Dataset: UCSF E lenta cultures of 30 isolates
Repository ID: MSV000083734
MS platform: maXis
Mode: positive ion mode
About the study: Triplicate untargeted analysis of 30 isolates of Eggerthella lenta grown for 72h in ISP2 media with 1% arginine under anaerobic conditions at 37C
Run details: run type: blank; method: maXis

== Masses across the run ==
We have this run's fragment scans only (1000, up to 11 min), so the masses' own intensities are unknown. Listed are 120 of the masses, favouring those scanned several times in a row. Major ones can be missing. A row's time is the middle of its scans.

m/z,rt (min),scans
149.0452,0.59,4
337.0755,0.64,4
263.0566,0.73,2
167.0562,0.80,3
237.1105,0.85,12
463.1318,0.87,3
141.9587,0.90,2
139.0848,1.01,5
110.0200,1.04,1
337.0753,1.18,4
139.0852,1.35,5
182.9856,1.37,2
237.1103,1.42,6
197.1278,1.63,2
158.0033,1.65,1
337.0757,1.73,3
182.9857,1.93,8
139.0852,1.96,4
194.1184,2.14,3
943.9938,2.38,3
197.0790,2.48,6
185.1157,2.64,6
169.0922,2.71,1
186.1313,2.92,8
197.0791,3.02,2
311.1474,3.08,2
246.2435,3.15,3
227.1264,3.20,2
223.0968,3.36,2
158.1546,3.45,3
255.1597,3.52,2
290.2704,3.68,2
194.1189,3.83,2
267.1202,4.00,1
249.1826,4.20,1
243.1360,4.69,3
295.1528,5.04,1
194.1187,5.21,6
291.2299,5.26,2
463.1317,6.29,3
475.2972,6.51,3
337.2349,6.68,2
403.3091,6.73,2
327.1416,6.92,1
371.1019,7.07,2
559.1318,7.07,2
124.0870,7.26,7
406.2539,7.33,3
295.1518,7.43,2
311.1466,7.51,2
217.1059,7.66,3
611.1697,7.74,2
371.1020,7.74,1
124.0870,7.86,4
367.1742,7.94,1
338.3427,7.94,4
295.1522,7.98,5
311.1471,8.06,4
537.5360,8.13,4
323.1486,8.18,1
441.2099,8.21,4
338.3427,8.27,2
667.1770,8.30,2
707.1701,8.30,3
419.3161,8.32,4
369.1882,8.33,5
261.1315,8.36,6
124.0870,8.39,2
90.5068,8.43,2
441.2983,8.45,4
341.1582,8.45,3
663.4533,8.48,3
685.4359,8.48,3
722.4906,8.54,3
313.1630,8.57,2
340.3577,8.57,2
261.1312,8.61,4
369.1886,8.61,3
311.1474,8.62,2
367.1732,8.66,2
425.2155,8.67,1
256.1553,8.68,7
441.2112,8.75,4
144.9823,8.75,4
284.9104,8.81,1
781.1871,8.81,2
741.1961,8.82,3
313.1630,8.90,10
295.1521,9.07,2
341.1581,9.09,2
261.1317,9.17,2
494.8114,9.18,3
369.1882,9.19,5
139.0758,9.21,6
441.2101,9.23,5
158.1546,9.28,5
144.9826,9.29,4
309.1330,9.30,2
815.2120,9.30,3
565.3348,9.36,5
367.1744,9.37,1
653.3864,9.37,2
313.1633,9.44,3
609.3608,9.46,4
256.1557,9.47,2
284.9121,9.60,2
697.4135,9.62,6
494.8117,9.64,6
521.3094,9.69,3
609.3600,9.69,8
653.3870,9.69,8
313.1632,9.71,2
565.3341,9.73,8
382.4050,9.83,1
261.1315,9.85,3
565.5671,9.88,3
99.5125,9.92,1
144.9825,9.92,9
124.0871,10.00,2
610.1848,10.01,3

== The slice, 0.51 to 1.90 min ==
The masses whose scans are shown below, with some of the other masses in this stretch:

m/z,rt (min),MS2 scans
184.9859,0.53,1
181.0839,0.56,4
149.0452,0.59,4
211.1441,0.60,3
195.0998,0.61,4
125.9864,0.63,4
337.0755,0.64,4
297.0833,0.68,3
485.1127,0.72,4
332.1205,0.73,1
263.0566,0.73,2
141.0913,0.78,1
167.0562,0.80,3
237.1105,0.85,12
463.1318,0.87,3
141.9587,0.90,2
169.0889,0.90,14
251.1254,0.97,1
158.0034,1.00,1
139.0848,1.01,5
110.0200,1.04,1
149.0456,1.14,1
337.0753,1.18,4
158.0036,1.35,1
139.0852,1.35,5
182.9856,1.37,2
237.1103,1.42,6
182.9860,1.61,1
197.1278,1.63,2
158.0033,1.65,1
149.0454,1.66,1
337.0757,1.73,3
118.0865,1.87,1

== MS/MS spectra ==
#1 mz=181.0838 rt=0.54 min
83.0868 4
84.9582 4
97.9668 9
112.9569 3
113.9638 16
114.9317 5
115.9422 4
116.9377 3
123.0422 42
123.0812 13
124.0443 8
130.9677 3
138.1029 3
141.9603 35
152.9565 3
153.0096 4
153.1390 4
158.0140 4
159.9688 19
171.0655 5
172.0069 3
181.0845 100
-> Ion formula probably C8H14NaO3+. A better scan would help confirm this.

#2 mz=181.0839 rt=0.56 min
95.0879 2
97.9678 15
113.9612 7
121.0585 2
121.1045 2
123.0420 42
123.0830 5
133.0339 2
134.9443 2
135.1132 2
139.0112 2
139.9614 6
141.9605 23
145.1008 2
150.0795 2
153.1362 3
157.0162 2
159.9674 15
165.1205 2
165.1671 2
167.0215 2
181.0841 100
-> Ion formula probably C8H14NaO3+. A better scan would help confirm this.

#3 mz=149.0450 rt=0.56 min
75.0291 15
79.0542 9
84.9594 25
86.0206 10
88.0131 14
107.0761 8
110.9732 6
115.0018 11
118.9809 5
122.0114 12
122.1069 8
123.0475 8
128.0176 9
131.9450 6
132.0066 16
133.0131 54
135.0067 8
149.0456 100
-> Ion formula probably C6H13S2+. A better scan would help confirm this.

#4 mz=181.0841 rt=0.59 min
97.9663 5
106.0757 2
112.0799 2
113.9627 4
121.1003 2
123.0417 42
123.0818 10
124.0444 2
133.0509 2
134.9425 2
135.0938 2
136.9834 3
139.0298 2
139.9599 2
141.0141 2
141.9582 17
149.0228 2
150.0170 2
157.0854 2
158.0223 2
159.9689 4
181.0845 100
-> Ion formula probably C8H14NaO3+. (p = 0.58).
Fragment ions: 123.0417: C5H8NaO2+; 157.0854: C8H13O3+; 181.0845: C8H14NaO3+ (precursor)

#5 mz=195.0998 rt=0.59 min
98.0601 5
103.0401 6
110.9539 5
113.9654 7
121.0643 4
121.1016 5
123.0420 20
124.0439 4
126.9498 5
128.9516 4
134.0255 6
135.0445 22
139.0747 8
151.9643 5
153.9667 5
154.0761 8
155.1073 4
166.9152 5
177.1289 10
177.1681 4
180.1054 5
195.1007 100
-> Ion formula probably C9H16NaO3+. A better scan would help confirm this.

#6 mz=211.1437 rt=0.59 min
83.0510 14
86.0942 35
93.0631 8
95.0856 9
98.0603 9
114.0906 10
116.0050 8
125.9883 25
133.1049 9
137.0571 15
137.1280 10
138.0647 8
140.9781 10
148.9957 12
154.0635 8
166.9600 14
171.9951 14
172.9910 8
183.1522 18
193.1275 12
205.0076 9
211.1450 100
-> Ion formula C11H19N2O2+; adduct and structure open. A better scan would help confirm this.

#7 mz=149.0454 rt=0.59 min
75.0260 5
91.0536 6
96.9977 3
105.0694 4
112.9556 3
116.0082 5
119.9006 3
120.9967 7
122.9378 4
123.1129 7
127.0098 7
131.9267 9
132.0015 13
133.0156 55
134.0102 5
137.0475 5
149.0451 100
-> Ion formula C6H13S2+; adduct and structure open. A better scan would help confirm this.

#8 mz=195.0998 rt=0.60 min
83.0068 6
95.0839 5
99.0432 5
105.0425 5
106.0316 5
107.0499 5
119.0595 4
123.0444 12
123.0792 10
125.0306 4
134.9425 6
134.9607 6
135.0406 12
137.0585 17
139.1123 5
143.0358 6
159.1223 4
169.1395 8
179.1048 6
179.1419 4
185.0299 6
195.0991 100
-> Ion formula probably C9H16NaO3+. A better scan would help confirm this.

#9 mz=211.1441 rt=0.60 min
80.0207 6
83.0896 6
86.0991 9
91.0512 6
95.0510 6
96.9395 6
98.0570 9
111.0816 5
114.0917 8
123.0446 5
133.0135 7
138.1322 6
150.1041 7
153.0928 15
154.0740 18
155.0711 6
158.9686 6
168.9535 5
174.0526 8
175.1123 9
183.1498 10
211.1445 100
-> Tentatively Cyclo(proline-leucine), CC(C)CC1NC(=O)C2CCCN2C1=O or a related isomer (C11H18N2O2, [M+H]+).

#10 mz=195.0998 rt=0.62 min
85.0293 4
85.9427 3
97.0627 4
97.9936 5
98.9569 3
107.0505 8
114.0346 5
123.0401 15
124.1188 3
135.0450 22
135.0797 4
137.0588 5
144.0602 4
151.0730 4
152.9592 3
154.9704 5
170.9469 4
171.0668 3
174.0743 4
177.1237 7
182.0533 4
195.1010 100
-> Ion formula probably C9H16NaO3+. A better scan would help confirm this.

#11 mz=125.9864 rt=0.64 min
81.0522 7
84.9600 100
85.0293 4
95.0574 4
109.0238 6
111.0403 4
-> Reads as inorganic or metal-containing ion. (p = 0.80)

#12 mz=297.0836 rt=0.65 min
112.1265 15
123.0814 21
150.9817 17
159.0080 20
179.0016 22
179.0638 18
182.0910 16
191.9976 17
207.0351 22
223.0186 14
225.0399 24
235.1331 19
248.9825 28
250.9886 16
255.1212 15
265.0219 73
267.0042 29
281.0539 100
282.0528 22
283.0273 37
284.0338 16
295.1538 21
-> Reads as siloxane background ion. (p = 0.61)

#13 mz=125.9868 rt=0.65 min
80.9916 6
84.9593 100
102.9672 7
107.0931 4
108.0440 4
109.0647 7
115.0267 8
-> Probably not a sample metabolite as such: calcium adduct ion, CaC3H4NO2+. (p = 0.65)

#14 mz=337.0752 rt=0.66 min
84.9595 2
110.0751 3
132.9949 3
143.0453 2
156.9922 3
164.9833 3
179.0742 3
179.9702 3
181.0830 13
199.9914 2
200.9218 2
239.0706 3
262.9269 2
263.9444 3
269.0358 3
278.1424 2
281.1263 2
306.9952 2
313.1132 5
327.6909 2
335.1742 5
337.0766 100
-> Low-mass fragments fit 143.0453 C5H7N2O3+.

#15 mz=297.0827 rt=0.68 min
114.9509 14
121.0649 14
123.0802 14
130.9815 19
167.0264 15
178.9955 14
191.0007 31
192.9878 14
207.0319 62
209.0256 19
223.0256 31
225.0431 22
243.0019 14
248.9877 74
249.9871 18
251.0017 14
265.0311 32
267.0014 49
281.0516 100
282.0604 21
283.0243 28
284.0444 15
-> Reads as siloxane background ion. (p = 0.61)

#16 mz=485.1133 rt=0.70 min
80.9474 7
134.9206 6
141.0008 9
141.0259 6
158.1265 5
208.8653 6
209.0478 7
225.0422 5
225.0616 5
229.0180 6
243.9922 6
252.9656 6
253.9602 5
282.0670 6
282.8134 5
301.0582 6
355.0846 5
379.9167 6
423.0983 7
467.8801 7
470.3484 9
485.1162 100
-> Reads as siloxane background ion. (p = 0.89)

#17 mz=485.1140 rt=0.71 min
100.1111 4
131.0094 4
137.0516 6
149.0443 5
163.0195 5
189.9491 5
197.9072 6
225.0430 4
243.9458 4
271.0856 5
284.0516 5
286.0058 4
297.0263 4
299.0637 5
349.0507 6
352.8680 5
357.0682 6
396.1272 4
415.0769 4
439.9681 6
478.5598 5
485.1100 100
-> Reads as siloxane background ion. (p = 0.89)

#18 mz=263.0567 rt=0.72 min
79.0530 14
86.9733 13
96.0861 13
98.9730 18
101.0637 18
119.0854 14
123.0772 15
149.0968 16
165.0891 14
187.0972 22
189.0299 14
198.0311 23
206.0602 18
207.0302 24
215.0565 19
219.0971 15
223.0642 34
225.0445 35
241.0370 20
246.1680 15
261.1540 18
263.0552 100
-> Low-mass fragments fit 119.0854 C9H11+.

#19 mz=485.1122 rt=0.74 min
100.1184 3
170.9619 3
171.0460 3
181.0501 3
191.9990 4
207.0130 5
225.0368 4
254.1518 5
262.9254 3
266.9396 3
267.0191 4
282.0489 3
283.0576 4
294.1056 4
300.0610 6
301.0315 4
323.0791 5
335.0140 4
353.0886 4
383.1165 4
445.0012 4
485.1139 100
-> Ion formula C23H21F3N2NaO3S+; adduct and structure open. Another ion of the same compound would help confirm this. (p = 0.92).
Fragment ions: 181.0501: C7H11F2OS+; 485.1139: C23H21F3N2NaO3S+ (precursor)

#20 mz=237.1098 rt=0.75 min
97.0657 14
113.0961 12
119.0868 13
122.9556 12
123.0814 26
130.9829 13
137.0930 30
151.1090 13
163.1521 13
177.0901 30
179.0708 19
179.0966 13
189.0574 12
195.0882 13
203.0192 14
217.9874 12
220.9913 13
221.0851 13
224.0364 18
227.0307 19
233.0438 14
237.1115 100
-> Precursor loses C3H2O3 to 151.1090. Low-mass fragments fit 123.0814 C8H11O+, 97.0657 C6H9O+.

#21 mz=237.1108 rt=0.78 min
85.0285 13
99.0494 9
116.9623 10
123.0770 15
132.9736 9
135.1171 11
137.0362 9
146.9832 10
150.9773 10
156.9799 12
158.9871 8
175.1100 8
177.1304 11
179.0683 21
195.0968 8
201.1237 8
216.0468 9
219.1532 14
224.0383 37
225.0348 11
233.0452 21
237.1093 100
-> Ion formula probably C11H18NaO4+. The call may need more than this one scan.

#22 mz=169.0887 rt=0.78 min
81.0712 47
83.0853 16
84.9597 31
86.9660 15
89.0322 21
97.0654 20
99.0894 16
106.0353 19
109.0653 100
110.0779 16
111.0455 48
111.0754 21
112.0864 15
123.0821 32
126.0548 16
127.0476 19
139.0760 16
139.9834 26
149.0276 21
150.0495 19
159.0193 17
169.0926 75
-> Precursor loses CH2O2 to 123.0821.

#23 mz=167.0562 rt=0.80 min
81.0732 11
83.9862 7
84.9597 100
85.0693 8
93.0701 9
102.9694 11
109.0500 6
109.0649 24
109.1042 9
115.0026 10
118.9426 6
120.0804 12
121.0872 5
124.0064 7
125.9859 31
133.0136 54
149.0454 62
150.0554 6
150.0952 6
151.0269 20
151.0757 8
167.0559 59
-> Precursor loses H2O to 149.0454. Low-mass fragments fit 93.0701 C7H9+.

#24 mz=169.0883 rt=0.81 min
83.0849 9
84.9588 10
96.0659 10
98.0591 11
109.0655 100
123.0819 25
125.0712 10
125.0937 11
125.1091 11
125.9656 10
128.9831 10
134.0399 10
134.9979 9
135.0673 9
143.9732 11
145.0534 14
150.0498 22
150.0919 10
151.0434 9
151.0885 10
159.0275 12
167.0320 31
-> Precursor loses CH2O2 to 123.0819. Low-mass fragments fit 109.0655 C7H9O+.

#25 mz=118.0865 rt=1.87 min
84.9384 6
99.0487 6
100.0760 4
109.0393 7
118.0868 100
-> Ion formula C5H12NO2+; adduct and structure open.

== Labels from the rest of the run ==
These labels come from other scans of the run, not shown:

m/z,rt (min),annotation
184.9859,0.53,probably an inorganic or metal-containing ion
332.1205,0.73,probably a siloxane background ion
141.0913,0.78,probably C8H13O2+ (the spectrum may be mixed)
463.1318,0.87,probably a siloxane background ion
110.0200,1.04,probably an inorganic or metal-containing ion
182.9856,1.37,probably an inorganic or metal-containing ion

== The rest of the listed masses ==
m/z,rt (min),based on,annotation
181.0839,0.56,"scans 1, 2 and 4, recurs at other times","tentatively C8H14NaO3+ (perhaps background, or a peak's tail)"
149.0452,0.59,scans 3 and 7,tentatively C6H13S2+
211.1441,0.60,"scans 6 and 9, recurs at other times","tentatively Cyclo(proline-leucine) or an isomer, C11H18N2O2 [M+H]+ (perhaps background, or a peak's tail)"
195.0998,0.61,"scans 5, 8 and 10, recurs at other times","tentatively C9H16NaO3+ (perhaps background, or a peak's tail)"
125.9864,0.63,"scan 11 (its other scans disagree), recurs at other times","probably an inorganic or metal-containing ion (perhaps background, or a peak's tail)"
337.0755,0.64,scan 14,unknown
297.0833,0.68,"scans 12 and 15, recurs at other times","probably a siloxane background ion (perhaps background, or a peak's tail)"
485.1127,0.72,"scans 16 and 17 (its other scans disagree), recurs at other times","probably a siloxane background ion (perhaps background, or a peak's tail)"
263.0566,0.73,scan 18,unknown
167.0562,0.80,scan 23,unknown
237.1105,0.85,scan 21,tentatively C11H18NaO4+
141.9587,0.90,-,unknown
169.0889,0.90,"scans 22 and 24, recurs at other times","unknown (perhaps background, or a peak's tail)"
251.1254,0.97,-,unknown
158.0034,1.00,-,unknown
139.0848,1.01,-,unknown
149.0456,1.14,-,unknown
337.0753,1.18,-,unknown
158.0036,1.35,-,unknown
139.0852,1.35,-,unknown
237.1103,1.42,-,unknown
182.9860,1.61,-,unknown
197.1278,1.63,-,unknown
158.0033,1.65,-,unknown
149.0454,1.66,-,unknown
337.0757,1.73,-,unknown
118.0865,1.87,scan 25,probably C5H12NO2+